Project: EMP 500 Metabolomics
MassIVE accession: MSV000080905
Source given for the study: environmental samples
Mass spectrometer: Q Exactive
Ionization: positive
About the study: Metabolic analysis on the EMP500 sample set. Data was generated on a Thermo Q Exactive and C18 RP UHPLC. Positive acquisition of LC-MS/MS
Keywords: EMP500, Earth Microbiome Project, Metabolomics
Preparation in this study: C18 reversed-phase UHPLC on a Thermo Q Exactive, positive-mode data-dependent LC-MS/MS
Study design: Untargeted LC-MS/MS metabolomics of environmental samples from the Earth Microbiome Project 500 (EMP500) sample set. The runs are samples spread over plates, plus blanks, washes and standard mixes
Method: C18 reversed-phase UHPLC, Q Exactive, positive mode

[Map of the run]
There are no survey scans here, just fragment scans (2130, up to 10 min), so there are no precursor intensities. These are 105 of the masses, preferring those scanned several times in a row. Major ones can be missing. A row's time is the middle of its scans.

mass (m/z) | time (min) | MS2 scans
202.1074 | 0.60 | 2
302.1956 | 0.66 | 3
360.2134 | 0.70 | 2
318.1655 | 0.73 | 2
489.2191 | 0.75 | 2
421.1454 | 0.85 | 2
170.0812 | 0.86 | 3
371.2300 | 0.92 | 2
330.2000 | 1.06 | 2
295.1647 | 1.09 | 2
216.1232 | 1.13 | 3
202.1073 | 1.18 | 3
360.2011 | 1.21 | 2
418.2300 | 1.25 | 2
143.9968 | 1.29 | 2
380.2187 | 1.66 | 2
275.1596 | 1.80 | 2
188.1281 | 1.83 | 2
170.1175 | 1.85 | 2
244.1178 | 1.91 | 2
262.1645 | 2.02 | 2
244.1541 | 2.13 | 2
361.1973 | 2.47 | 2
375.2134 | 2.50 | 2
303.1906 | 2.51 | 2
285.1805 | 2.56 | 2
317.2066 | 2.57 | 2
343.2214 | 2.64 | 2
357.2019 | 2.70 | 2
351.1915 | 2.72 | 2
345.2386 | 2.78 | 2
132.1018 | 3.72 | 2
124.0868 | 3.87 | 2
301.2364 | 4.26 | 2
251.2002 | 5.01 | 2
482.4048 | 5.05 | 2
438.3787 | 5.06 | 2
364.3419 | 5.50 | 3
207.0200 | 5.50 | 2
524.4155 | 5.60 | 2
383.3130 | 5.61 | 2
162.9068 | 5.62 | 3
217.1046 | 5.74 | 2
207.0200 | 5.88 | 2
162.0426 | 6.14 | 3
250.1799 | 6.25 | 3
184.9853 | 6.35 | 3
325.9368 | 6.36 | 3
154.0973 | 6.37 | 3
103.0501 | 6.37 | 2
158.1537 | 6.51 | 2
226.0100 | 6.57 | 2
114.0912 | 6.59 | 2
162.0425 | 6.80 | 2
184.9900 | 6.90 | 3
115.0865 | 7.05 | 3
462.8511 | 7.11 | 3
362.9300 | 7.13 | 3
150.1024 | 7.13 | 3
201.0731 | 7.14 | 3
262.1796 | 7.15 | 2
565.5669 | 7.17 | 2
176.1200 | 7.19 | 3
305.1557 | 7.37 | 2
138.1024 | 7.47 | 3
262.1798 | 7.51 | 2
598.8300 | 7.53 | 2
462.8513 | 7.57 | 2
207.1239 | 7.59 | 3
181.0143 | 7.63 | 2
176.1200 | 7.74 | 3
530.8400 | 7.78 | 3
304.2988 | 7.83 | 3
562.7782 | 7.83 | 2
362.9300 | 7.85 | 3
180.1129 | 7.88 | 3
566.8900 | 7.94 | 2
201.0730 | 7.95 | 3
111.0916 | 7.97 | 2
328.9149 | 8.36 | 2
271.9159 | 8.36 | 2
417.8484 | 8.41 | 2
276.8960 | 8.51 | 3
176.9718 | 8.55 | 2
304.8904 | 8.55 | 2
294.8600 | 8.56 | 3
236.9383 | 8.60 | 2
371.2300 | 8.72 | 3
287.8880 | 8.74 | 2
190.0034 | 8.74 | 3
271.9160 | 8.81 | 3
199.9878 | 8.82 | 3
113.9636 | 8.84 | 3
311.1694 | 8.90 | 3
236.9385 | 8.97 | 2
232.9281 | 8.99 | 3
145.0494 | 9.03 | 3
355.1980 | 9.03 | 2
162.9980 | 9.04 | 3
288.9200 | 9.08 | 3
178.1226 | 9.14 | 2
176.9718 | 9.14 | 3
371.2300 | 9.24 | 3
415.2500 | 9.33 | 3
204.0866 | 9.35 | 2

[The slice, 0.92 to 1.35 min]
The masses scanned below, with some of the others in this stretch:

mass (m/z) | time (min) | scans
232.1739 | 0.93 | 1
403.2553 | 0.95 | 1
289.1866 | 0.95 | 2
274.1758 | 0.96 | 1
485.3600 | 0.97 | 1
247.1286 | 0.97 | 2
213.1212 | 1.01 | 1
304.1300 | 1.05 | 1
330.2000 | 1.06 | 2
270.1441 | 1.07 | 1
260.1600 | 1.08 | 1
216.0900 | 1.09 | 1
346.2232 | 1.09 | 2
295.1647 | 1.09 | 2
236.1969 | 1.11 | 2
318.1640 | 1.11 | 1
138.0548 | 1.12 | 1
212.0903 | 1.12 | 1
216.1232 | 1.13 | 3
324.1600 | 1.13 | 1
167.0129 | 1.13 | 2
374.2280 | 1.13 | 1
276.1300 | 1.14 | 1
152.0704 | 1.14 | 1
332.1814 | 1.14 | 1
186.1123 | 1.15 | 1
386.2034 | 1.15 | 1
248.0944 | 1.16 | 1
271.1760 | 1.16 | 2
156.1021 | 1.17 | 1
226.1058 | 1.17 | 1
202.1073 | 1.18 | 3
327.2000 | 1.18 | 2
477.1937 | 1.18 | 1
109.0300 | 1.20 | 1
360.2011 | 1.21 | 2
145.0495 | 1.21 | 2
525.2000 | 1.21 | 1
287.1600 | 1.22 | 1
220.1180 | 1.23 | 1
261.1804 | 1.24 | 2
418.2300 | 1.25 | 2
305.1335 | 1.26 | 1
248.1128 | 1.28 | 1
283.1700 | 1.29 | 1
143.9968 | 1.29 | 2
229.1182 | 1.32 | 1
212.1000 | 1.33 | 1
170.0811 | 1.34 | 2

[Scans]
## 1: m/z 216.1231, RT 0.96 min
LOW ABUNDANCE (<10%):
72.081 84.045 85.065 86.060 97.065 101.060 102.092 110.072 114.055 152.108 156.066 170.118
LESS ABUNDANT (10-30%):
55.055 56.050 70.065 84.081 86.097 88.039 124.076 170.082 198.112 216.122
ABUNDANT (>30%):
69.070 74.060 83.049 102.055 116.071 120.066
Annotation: C10H18NO4+; most likely C10H17NO4 as [M+H]+. No structure assigned. Confidence 0.99.
Peaks: 216.122 C10H18NO4+ precursor; 198.112 C10H16NO3+ (loss of H2O); 170.118 C9H16NO2+ (loss of CH2O2); 170.082 C8H12NO3+ (loss of C2H6O); 156.066 C7H10NO3+ (loss of C3H8O); 152.108 C9H14NO+ (loss of CH2O2 + H2O); 124.076 C7H10NO+ (loss of C3H8O3); 120.066 C4H10NO3+ (loss of C6H8O); 116.071 C5H10NO2+ (loss of C5H8O2); 114.055 C5H8NO2+ (loss of C5H10O2); 102.092 C5H12NO+ (loss of C5H6O3); 102.055 C4H8NO2+ (loss of C6H10O2); 101.060 C5H9O2+ (loss of C5H9NO2); 97.065 C6H9O+ (loss of C4H9NO3); 88.039 C3H6NO2+ (loss of C7H12O2); 86.097 C5H12N+ (loss of C5H6O4); 86.060 C4H8NO+ (loss of C6H10O3); 85.065 C5H9O+ (loss of C5H9NO3); 84.081 C5H10N+ (loss of C5H8O4); 84.045 C4H6NO+ (loss of C6H12O3); 83.049 C5H7O+ (loss of C5H11NO3); 74.060 C3H8NO+ (loss of C7H10O3); 72.081 C4H10N+ (loss of C6H8O4); 70.065 C4H8N+ (loss of C6H10O4); 69.070 C5H9+ (loss of C5H9NO4); 56.050 C3H6N+ (loss of C7H12O4); 55.055 C4H7+ (loss of C6H11NO4)
Structure candidates for C10H17NO4 [M+H]+, most likely first: 2-(hex-2-enoylamino)-3-hydroxybutanoic acid, CCCC=CC(=O)NC(C(=O)O)C(C)O (in silico): 13%; something else: 87%

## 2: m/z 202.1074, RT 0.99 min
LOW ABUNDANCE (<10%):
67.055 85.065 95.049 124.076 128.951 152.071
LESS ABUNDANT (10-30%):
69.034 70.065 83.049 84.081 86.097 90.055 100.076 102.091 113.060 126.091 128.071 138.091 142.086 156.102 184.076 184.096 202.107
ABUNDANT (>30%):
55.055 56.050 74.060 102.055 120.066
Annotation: The ion is C9H16NO4+. Confidence 1.00. Class: Carboxylic acids and derivatives.
Peaks: 202.107 C9H16NO4+ precursor; 184.096 C9H14NO3+ (loss of H2O); 156.102 C8H14NO2+ (loss of CH2O2); 152.071 C8H10NO2+; 142.086 C7H12NO2+ (loss of C2H4O2); 138.091 C8H12NO+ (loss of CH2O2 + H2O); 128.071 C6H10NO2+ (loss of C3H6O2); 126.091 C7H12NO+ (loss of C2H4O3); 124.076 C7H10NO+ (loss of C2H6O3); 120.066 C4H10NO3+ (loss of C5H6O); 113.060 C6H9O2+ (loss of C3H7NO2); 102.091 C5H12NO+ (loss of C4H4O3); 102.055 C4H8NO2+ (loss of C5H8O2); 100.076 C5H10NO+ (loss of C4H6O3); 95.049 C6H7O+ (loss of C3H9NO3); 90.055 C3H8NO2+ (loss of C6H8O2); 86.097 C5H12N+ (loss of C4H4O4); 85.065 C5H9O+ (loss of C4H7NO3); 84.081 C5H10N+ (loss of C4H6O4); 83.049 C5H7O+ (loss of C4H9NO3); 74.060 C3H8NO+ (loss of C6H8O3); 70.065 C4H8N+ (loss of C5H8O4); 69.034 C4H5O+ (loss of C5H11NO3); 67.055 C5H7+ (loss of C4H9NO4); 56.050 C3H6N+ (loss of C6H10O4); 55.055 C4H7+ (loss of C5H9NO4)

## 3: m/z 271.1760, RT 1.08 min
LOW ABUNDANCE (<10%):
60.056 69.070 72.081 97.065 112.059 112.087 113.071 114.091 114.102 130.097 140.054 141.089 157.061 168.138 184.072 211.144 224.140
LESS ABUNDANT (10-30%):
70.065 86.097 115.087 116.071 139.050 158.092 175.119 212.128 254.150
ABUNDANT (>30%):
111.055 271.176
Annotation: The ion is C12H23N4O3+. Confidence 1.00.
Peaks: 271.176 C12H23N4O3+ precursor; 254.150 C12H20N3O3+ (loss of NH3); 224.140 C11H18N3O2+ (loss of CH5NO); 212.128 C11H18NO3+ (loss of CH5N3); 211.144 C11H19N2O2+ (loss of CH4N2O); 184.072 C7H10N3O3+ (loss of C5H13N); 175.119 C6H15N4O2+ (loss of C6H8O); 168.138 C10H18NO+ (loss of C2H5N3O2); 158.092 C6H12N3O2+ (loss of C6H11NO); 157.061 C6H9N2O3+ (loss of C6H14N2); 139.050 C6H7N2O2+ (loss of C6H16N2O); 130.097 C5H12N3O+ (loss of C7H11NO2); 116.071 C5H10NO2+ (loss of C7H13N3O); 115.087 C5H11N2O+ (loss of C7H12N2O2); 114.102 C5H12N3+ (loss of C7H11NO3); 114.091 C6H12NO+ (loss of C6H11N3O2); 113.071 C5H9N2O+ (loss of C7H14N2O2); 112.087 C5H10N3+ (loss of C7H13NO3); 111.055 C5H7N2O+ (loss of C7H16N2O2); 97.065 C6H9O+ (loss of C6H14N4O2); 86.097 C5H12N+ (loss of C7H11N3O3); 72.081 C4H10N+ (loss of C8H13N3O3); 70.065 C4H8N+; 69.070 C5H9+

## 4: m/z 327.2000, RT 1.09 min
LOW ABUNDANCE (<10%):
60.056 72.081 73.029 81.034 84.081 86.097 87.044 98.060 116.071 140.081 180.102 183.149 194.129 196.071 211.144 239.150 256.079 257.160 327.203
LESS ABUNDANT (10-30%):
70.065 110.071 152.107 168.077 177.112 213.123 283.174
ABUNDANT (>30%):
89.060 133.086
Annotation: Low-mass fragments fit 116.071 C5H10NO2+, 110.071 C5H8N3+, 89.060 C4H9O2+, 87.044 C4H7O2+, 86.097 C5H12N+, 73.029 C3H5O2+, 72.081 C4H10N+, 70.065 C4H8N+. Often a marker: 89.060 (polyethylene glycol unit), 70.065 (proline immonium); isomers are possible. No formula scored well. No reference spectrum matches.

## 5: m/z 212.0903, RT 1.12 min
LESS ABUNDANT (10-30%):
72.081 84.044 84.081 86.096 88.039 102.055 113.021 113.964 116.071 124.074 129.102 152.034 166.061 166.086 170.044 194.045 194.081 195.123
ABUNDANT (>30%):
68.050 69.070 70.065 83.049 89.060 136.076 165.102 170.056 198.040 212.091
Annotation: Ion formula probably C10H14NO4+. This scan alone may not settle the call. Confidence 0.87.
Peaks: 212.091 C10H14NO4+ precursor; 194.081 C10H12NO3+ (loss of H2O); 170.056 C8H10O4+•; 170.044 C7H8NO4+ (loss of C3H6); 166.086 C9H12NO2+ (loss of CH2O2); 152.034 C7H6NO3+ (loss of C3H8O); 136.076 C8H10NO+ (loss of C2H4O3); 116.071 C5H10NO2+ (loss of C5H4O2); 102.055 C4H8NO2+ (loss of C6H6O2); 89.060 C4H9O2+ (loss of C6H5NO2); 88.039 C3H6NO2+ (loss of C7H8O2); 84.081 C5H10N+ (loss of C5H4O4); 84.044 C4H6NO+ (loss of C6H8O3); 83.049 C5H7O+ (loss of C5H7NO3); 72.081 C4H10N+ (loss of C6H4O4); 70.065 C4H8N+ (loss of C6H6O4); 69.070 C5H9+ (loss of C5H5NO4); 68.050 C4H6N+ (loss of C6H8O4)
Structure candidates for C10H13NO4 [M+H]+, most likely first: 4-[2-formyl-5-(hydroxymethyl)pyrrol-1-yl]butanoic acid, O=Cc1ccc(CO)n1CCCC(=O)O: 27%; Makomotine D, COC(=O)C(C)n1c(C=O)ccc1CO: 4%; 2-[2-formyl-5-(hydroxymethyl)pyrrol-1-yl]butanoic acid, CCC(C(=O)O)n1c(C=O)ccc1CO: 3%; something else: 66%

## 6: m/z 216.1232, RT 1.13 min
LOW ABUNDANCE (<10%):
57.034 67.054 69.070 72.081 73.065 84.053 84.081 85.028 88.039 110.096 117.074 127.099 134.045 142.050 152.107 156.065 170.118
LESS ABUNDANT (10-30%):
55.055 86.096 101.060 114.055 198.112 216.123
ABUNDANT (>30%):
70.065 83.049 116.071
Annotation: The ion is C10H18NO4+. Confidence 1.00. Class: Carboxylic acids and derivatives.
Peaks: 216.123 C10H18NO4+ precursor; 198.112 C10H16NO3+ (loss of H2O); 170.118 C9H16NO2+ (loss of CH2O2); 156.065 C7H10NO3+ (loss of C3H8O); 152.107 C9H14NO+ (loss of CH2O2 + H2O); 116.071 C5H10NO2+ (loss of C5H8O2); 114.055 C5H8NO2+ (loss of C5H10O2); 101.060 C5H9O2+ (loss of C5H9NO2); 86.096 C5H12N+ (loss of C5H6O4); 83.049 C5H7O+ (loss of C5H11NO3); 73.065 C4H9O+ (loss of C6H9NO3); 70.065 C4H8N+ (loss of C6H10O4); 55.055 C4H7+ (loss of C6H11NO4)

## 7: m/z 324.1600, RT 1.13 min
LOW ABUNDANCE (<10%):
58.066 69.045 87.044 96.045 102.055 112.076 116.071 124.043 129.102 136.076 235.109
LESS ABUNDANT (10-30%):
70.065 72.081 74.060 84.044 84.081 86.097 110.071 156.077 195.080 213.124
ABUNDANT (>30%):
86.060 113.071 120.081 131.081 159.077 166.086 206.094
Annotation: Low-mass fragments fit 159.077 C6H11N2O3+, 131.081 C5H11N2O2+, 129.102 C6H13N2O+, 120.081 C8H10N+, 113.071 C5H9N2O+, 112.076 C6H10NO+, 96.045 C5H6NO+, 87.044 C4H7O2+, 86.097 C5H12N+, 86.060 C4H8NO+, 84.081 C5H10N+, 84.044 C4H6NO+, 74.060 C3H8NO+, 72.081 C4H10N+, 70.065 C4H8N+, 69.045 C3H5N2+. Often a marker: 120.081 (phenylalanine immonium), 86.097 (leucine or isoleucine immonium), 70.065 (proline immonium); isomers are possible. Candidate ion formulas, none certain: C12H26N3O5S+, score 0.33. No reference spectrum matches.

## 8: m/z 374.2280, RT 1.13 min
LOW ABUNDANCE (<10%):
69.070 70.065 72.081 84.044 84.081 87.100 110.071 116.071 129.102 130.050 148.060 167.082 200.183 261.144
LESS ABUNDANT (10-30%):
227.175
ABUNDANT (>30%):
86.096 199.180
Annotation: Tentatively Ile-Ile-Glu, CCC(C)C(N)C(=O)NC(C(=O)NC(CCC(=O)O)C(=O)O)C(C)CC or a related isomer (C17H31N3O6, [M+H]+). Confidence 0.51.
Peaks: 261.144 C11H21N2O5+ (loss of C6H11NO); 227.175 C12H23N2O2+ (loss of C5H9NO4); 199.180 C11H23N2O+ (loss of C6H9NO5); 148.060 C5H10NO4+; 86.096 C5H12N+; 72.081 C4H10N+; 70.065 C4H8N+
Structure candidates for C17H31N3O6 [M+H]+, most likely first: Ile-Ile-Glu, CCC(C)C(N)C(=O)NC(C(=O)NC(CCC(=O)O)C(=O)O)C(C)CC: 17%; Leu-Leu-Glu, CC(C)CC(N)C(=O)NC(CC(C)C)C(=O)NC(CCC(=O)O)C(=O)O: 10%; Ile-Leu-Glu, CCC(C)C(N)C(=O)NC(CC(C)C)C(=O)NC(CCC(=O)O)C(=O)O: 7%; Leu-Ile-Glu, CCC(C)C(NC(=O)C(N)CC(C)C)C(=O)NC(CCC(=O)O)C(=O)O: 5%; something else: 61%

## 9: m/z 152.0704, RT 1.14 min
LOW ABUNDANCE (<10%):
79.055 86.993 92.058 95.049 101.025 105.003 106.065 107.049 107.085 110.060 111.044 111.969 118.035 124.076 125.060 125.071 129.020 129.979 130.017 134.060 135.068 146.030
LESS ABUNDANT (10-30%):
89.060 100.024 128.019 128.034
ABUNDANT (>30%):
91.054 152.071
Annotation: The ion is C8H10NO2+. Confidence 0.99.
Peaks: 152.071 C8H10NO2+ precursor; 134.060 C8H8NO+ (loss of H2O); 125.060 C7H9O2+ (loss of HCN); 111.044 C6H7O2+ (loss of C2H3N); 107.049 C7H7O+ (loss of CH3NO); 106.065 C7H8N+ (loss of CH2O2); 91.054 C7H7+ (loss of CH3NO2)

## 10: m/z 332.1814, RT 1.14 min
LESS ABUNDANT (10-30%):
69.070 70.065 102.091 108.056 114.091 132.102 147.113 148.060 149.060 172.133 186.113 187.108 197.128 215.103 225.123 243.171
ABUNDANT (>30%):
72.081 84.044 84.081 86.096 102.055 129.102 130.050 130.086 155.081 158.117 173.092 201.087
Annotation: C14H26N3O6+; most likely C14H25N3O6 as [M+H]+. No structure assigned. Confidence 0.98.
Peaks: 243.171 C12H23N2O3+ (loss of C2H3NO3); 225.123 C11H17N2O3+ (loss of C3H9NO3); 215.103 C9H15N2O4+ (loss of C5H11NO2); 201.087 C8H13N2O4+ (loss of C6H13NO2); 197.128 C10H17N2O2+ (loss of C4H9NO4); 187.108 C8H15N2O3+ (loss of C6H11NO3); 186.113 C9H16NO3+ (loss of C5H10N2O3); 173.092 C7H13N2O3+ (loss of C7H13NO3); 172.133 C9H18NO2+ (loss of C5H8N2O4); 158.117 C8H16NO2+ (loss of C6H10N2O4); 155.081 C7H11N2O2+ (loss of C7H15NO4); 149.060 C9H9O2+; 148.060 C5H10NO4+ (loss of C9H16N2O2); 147.113 C6H15N2O2+ (loss of C8H11NO4); 132.102 C6H14NO2+; 130.086 C6H12NO2+; 130.050 C5H8NO3+; 129.102 C6H13N2O+; 114.091 C6H12NO+; 108.056 C5H6N3+; 102.091 C5H12NO+; 102.055 C4H8NO2+; 86.096 C5H12N+; 84.081 C5H10N+; 84.044 C4H6NO+; 72.081 C4H10N+; 70.065 C4H8N+; 69.070 C5H9+
Structure candidates for C14H25N3O6 [M+H]+, most likely first: Glu-Ala-Ile, CCC(C)C(NC(=O)C(C)NC(=O)C(N)CCC(=O)O)C(=O)O: 8%; Glu-Ala-Leu, CC(C)CC(NC(=O)C(C)NC(=O)C(N)CCC(=O)O)C(=O)O: 5%; Ala-Glu-Ile, CCC(C)C(NC(=O)C(CCC(=O)O)NC(=O)C(C)N)C(=O)O: 4%; something else: 83%

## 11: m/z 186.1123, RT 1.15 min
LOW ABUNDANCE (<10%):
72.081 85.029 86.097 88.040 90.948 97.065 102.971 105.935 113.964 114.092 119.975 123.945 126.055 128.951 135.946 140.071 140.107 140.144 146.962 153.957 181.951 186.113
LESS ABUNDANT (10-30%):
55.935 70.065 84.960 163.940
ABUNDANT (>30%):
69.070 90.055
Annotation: The ion is C9H16NO3+. Confidence 1.00. Class: Carboxylic acids and derivatives.
Peaks: 186.113 C9H16NO3+ precursor; 140.107 C8H14NO+ (loss of CH2O2); 140.071 C7H10NO2+ (loss of C2H6O); 126.055 C6H8NO2+ (loss of C3H8O); 97.065 C6H9O+ (loss of C3H7NO2); 90.055 C3H8NO2+ (loss of C6H8O); 86.097 C5H12N+ (loss of C4H4O3); 85.029 C4H5O2+ (loss of C5H11NO); 72.081 C4H10N+ (loss of C5H6O3); 70.065 C4H8N+ (loss of C5H8O3); 69.070 C5H9+ (loss of C4H7NO3)
Structure candidates for C9H15NO3 [M+H]+, most likely first: CCCC=CC(=O)NC(C)C(=O)O (in silico): 11%; something else: 89%

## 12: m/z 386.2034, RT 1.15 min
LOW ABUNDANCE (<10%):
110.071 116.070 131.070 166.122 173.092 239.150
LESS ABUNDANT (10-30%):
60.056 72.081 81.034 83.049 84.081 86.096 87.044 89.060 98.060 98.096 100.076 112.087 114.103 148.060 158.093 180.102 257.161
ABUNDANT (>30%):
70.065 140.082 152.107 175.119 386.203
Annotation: Ion formula probably C16H28N5O6+. This spectrum alone may not be enough to confirm it. Confidence 0.51.
Peaks: 386.203 C16H28N5O6+ precursor; 257.161 C11H21N4O3+ (loss of C5H7NO3); 180.102 C10H14NO2+; 175.119 C6H15N4O2+; 173.092 C7H13N2O3+; 166.122 C10H16NO+; 158.093 C6H12N3O2+; 152.107 C9H14NO+; 148.060 C5H10NO4+; 140.082 C6H10N3O+; 131.070 C6H11O3+; 116.070 C5H10NO2+; 114.103 C5H12N3+; 112.087 C5H10N3+; 110.071 C5H8N3+; 100.076 C5H10NO+; 98.096 C6H12N+; 98.060 C5H8NO+; 89.060 C4H9O2+; 87.044 C4H7O2+; 86.096 C5H12N+; 84.081 C5H10N+; 83.049 C5H7O+; 81.034 C5H5O+; 72.081 C4H10N+; 70.065 C4H8N+

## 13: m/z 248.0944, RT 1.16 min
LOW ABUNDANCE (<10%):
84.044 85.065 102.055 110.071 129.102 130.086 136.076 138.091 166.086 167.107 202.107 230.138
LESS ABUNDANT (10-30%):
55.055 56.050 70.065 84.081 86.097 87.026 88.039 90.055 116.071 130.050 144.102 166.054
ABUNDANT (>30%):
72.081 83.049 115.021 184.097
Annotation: Ion formula probably C10H18NO4S+. Confidence 0.67.
Peaks: 202.107 C9H16NO4+ (loss of CH2S); 184.097 C9H14NO3+ (loss of CH4OS); 167.107 C10H15O2+ (loss of H3NO2S); 166.086 C9H12NO2+; 166.054 C5H12NO3S+ (loss of C5H6O); 144.102 C7H14NO2+ (loss of C3H4O2S); 138.091 C8H12NO+ (loss of C2H6O3S); 136.076 C8H10NO+; 130.086 C6H12NO2+ (loss of C4H6O2S); 130.050 C5H8NO3+ (loss of C5H10OS); 116.071 C5H10NO2+ (loss of C5H8O2S); 115.021 C5H7OS+ (loss of C5H11NO3); 102.055 C4H8NO2+ (loss of C6H10O2S); 90.055 C3H8NO2+ (loss of C7H10O2S); 88.039 C3H6NO2+ (loss of C7H12O2S); 87.026 C4H7S+ (loss of C6H11NO4); 86.097 C5H12N+ (loss of C5H6O4S); 85.065 C5H9O+ (loss of C5H9NO3S); 84.081 C5H10N+ (loss of C5H8O4S); 84.044 C4H6NO+ (loss of C6H12O3S); 83.049 C5H7O+ (loss of C5H11NO3S); 72.081 C4H10N+ (loss of C6H8O4S); 70.065 C4H8N+ (loss of C6H10O4S); 56.050 C3H6N+ (loss of C7H12O4S); 55.055 C4H7+ (loss of C6H11NO4S)
Structure candidates for C10H17NO4S [M+H]+, most likely first: CCC=CC(=O)NC(CCS(C)=O)C(=O)O (in silico): 14%; something else: 86%

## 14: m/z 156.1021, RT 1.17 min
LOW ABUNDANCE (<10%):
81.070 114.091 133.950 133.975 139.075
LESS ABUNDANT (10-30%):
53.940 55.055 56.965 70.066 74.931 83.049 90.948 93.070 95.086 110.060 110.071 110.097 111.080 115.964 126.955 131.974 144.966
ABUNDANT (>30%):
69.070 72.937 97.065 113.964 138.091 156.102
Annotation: The ion is C8H14NO2+. Confidence 0.92.
Peaks: 156.102 C8H14NO2+ precursor; 139.075 C8H11O2+ (loss of NH3); 138.091 C8H12NO+ (loss of H2O); 114.091 C6H12NO+ (loss of C2H2O); 111.080 C7H11O+ (loss of CH3NO); 110.097 C7H12N+ (loss of CH2O2); 110.060 C6H8NO+ (loss of C2H6O); 97.065 C6H9O+ (loss of C2H5NO); 95.086 C7H11+ (loss of CH3NO2); 93.070 C7H9+ (loss of CH5NO2); 83.049 C5H7O+ (loss of C3H7NO); 81.070 C6H9+ (loss of C2H5NO2); 70.066 C4H8N+ (loss of C4H6O2); 69.070 C5H9+ (loss of C3H5NO2); 55.055 C4H7+ (loss of C4H7NO2)

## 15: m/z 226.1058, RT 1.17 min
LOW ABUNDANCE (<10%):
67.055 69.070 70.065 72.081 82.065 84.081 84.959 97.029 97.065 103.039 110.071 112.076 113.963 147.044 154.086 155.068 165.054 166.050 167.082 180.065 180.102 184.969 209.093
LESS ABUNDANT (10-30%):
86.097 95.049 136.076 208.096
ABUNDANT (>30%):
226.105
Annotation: Ion formula probably C9H17NNaO4+. This ion alone may not settle the call. Confidence 0.52.
Peaks: 226.105 C9H17NNaO4+ precursor; 155.068 C6H12NaO3+ (loss of C3H5NO); 154.086 C8H12NO2+; 136.076 C8H10NO+; 112.076 C6H10NO+ (loss of C3H7NaO3); 103.039 C4H7O3+ (loss of C5H10NNaO); 97.065 C6H9O+ (loss of C3H8NNaO3); 97.029 C5H5O2+; 95.049 C6H7O+; 86.097 C5H12N+ (loss of C4H5NaO4); 84.081 C5H10N+ (loss of C4H7NaO4); 82.065 C5H8N+ (loss of C4H9NaO4); 72.081 C4H10N+ (loss of C5H7NaO4); 70.065 C4H8N+ (loss of C5H9NaO4); 69.070 C5H9+ (loss of C4H8NNaO4); 67.055 C5H7+ (loss of C4H10NNaO4)

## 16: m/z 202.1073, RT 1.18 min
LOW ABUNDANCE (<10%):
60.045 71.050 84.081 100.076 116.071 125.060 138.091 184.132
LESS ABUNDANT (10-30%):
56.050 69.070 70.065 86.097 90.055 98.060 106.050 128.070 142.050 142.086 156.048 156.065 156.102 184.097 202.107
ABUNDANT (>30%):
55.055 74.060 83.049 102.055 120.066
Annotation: C9H16NO4+; most likely C9H15NO4 as [M+H]+. No structure assigned. Confidence 0.97. Class: Carboxylic acids and derivatives.
Peaks: 202.107 C9H16NO4+ precursor; 184.097 C9H14NO3+ (loss of H2O); 156.102 C8H14NO2+ (loss of CH2O2); 156.065 C7H10NO3+ (loss of C2H6O); 142.086 C7H12NO2+ (loss of C2H4O2); 142.050 C6H8NO3+ (loss of C3H8O); 138.091 C8H12NO+ (loss of CH2O2 + H2O); 128.070 C6H10NO2+ (loss of C3H6O2); 125.060 C7H9O2+ (loss of C2H7NO2); 120.066 C4H10NO3+ (loss of C5H6O); 116.071 C5H10NO2+ (loss of C4H6O2); 106.050 C3H8NO3+ (loss of C6H8O); 102.055 C4H8NO2+ (loss of C5H8O2); 100.076 C5H10NO+ (loss of C4H6O3); 98.060 C5H8NO+ (loss of C4H8O3); 90.055 C3H8NO2+ (loss of C6H8O2); 86.097 C5H12N+ (loss of C4H4O4); 84.081 C5H10N+ (loss of C4H6O4); 83.049 C5H7O+ (loss of C4H9NO3); 74.060 C3H8NO+ (loss of C6H8O3); 71.050 C4H7O+ (loss of C5H9NO3); 70.065 C4H8N+ (loss of C5H8O4); 69.070 C5H9+ (loss of C4H7NO4); 60.045 C2H6NO+ (loss of C7H10O3); 56.050 C3H6N+ (loss of C6H10O4); 55.055 C4H7+ (loss of C5H9NO4)

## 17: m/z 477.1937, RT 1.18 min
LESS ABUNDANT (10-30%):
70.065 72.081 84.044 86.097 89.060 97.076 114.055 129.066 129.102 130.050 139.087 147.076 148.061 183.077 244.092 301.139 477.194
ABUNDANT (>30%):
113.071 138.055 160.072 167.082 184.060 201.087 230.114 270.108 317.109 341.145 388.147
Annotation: Low-mass fragments fit 147.076 C5H11N2O3+, 139.087 C7H11N2O+, 130.050 C5H8NO3+, 129.102 C6H13N2O+, 129.066 C5H9N2O2+, 114.055 C5H8NO2+, 113.071 C5H9N2O+, 97.076 C5H9N2+, 89.060 C4H9O2+, 86.097 C5H12N+, 84.044 C4H6NO+, 72.081 C4H10N+, 70.065 C4H8N+. Often a marker: 89.060 (polyethylene glycol unit), 86.097 (leucine or isoleucine immonium), 84.044 (glutamate or glutamine fragment); isomers are possible. Candidate ion formulas, none certain: C17H29N6O10+, score 0.34. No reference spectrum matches.

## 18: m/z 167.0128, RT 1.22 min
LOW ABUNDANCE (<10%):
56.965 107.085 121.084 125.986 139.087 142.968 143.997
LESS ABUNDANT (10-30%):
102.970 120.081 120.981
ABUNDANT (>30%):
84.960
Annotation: Likely calcium adduct ion: CaC5H7N2O2+. Confidence 0.86.

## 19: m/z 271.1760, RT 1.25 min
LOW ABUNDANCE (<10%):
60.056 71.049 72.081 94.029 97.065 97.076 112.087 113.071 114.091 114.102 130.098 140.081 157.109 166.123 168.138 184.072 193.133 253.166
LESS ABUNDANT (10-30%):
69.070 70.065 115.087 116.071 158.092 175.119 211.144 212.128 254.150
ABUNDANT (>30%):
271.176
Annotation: C12H23N4O3+; most likely C12H22N4O3 as [M+H]+. No structure assigned. Confidence 0.96. Class: Carboxylic acids and derivatives.
Peaks: 271.176 C12H23N4O3+ precursor; 254.150 C12H20N3O3+ (loss of NH3); 253.166 C12H21N4O2+ (loss of H2O); 212.128 C11H18NO3+ (loss of CH5N3); 211.144 C11H19N2O2+ (loss of CH4N2O); 193.133 C11H17N2O+ (loss of CH6N2O2); 184.072 C7H10N3O3+ (loss of C5H13N); 175.119 C6H15N4O2+ (loss of C6H8O); 168.138 C10H18NO+ (loss of C2H5N3O2); 166.123 C10H16NO+ (loss of C2H7N3O2); 158.092 C6H12N3O2+ (loss of C6H11NO); 157.109 C6H13N4O+ (loss of C6H10O2); 140.081 C6H10N3O+ (loss of C6H13NO2); 130.098 C5H12N3O+ (loss of C7H11NO2); 116.071 C5H10NO2+ (loss of C7H13N3O); 115.087 C5H11N2O+ (loss of C7H12N2O2); 114.102 C5H12N3+ (loss of C7H11NO3); 114.091 C6H12NO+ (loss of C6H11N3O2); 113.071 C5H9N2O+ (loss of C7H14N2O2); 112.087 C5H10N3+ (loss of C7H13NO3); 97.076 C5H9N2+ (loss of C7H14N2O3); 97.065 C6H9O+ (loss of C6H14N4O2); 94.029 C5H4NO+ (loss of C7H19N3O2); 72.081 C4H10N+ (loss of C8H13N3O3); 71.049 C4H7O+; 70.065 C4H8N+; 69.070 C5H9+
Structure candidates for C12H22N4O3 [M+H]+, most likely first: CCCC=CC(=O)NC(CCCNC(=N)N)C(=O)O (in silico): 11%; something else: 89%

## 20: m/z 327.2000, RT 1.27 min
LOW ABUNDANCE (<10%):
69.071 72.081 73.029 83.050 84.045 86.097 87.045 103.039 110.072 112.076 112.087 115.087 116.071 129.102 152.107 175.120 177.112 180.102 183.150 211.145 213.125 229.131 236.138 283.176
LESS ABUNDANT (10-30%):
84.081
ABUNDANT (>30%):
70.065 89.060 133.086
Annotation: Low-mass fragments fit 129.102 C6H13N2O+, 116.071 C5H10NO2+, 89.060 C4H9O2+, 87.045 C4H7O2+, 86.097 C5H12N+, 84.081 C5H10N+, 73.029 C3H5O2+, 72.081 C4H10N+, 70.065 C4H8N+. Often a marker: 89.060 (polyethylene glycol unit), 70.065 (proline immonium); isomers are possible. No formula scored well. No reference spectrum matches.

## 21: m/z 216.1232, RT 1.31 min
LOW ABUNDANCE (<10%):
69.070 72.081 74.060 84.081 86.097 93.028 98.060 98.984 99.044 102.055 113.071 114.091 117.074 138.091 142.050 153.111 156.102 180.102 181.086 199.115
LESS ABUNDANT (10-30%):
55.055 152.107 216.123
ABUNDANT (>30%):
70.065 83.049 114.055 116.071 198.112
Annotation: The ion is C10H18NO4+. Confidence 1.00. Class: Carboxylic acids and derivatives.
Peaks: 216.123 C10H18NO4+ precursor; 198.112 C10H16NO3+ (loss of H2O); 180.102 C10H14NO2+ (loss of 2 H2O); 152.107 C9H14NO+ (loss of CH2O2 + H2O); 116.071 C5H10NO2+ (loss of C5H8O2); 114.055 C5H8NO2+ (loss of C5H10O2); 86.097 C5H12N+ (loss of C5H6O4); 84.081 C5H10N+ (loss of C5H8O4); 83.049 C5H7O+ (loss of C5H11NO3); 70.065 C4H8N+ (loss of C6H10O4); 55.055 C4H7+ (loss of C6H11NO4)

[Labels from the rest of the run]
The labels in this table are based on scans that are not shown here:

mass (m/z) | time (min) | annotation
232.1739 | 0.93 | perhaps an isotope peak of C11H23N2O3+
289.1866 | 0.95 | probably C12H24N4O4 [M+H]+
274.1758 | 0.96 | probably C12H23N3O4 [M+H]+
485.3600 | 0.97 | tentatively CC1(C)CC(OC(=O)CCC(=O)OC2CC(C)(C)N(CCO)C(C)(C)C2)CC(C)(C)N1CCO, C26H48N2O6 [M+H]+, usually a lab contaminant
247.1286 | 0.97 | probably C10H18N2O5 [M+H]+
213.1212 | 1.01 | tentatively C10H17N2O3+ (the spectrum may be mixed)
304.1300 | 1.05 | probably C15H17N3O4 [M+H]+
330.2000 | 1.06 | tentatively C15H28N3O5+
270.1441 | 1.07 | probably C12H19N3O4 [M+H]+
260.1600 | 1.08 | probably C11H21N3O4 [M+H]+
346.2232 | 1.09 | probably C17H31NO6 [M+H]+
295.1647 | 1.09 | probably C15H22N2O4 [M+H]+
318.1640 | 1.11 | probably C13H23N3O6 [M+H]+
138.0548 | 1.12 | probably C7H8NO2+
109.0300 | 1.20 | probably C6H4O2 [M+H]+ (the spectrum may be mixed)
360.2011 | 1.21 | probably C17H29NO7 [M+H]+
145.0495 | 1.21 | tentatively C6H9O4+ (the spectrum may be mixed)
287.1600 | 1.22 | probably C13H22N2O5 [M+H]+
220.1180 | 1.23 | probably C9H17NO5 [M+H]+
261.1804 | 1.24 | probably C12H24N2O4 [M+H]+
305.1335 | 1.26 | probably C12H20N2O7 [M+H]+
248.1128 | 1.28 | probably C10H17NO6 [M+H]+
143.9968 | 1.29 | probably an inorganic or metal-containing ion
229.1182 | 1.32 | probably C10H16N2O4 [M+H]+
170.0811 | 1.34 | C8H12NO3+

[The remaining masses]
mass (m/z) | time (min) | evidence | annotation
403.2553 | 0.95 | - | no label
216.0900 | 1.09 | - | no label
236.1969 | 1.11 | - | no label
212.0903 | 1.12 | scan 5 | tentatively C10H14NO4+
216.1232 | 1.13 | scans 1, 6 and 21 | probably C10H17NO4 [M+H]+
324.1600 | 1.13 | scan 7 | no label
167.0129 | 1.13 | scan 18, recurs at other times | probably a calcium adduct ion (perhaps background, or a peak's tail)
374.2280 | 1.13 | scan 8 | tentatively Ile-Ile-Glu or an isomer, C17H31N3O6 [M+H]+
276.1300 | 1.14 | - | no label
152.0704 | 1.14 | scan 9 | C8H10NO2+
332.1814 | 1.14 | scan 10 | probably C14H25N3O6 [M+H]+
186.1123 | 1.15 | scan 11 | C9H16NO3+
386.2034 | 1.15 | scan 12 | tentatively C16H28N5O6+
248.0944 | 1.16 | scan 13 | tentatively C10H18NO4S+
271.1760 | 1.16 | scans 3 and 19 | probably C12H22N4O3 [M+H]+
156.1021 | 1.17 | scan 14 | C8H14NO2+
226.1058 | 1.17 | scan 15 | tentatively C9H17NNaO4+
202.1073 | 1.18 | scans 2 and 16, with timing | probably [M+H-H2O]+ of the molecule that gives 220.1180 (C9H17NO5)
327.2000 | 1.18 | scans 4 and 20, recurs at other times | no label (perhaps background, or a peak's tail)
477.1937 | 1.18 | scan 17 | no label
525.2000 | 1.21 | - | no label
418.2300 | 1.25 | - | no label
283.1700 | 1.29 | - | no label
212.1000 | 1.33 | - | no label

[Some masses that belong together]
- At 1.23 min, 2 masses probably come from one molecule, C9H17NO5: 220.1180 [M+H]+ and 202.1073 [M+H-H2O]+.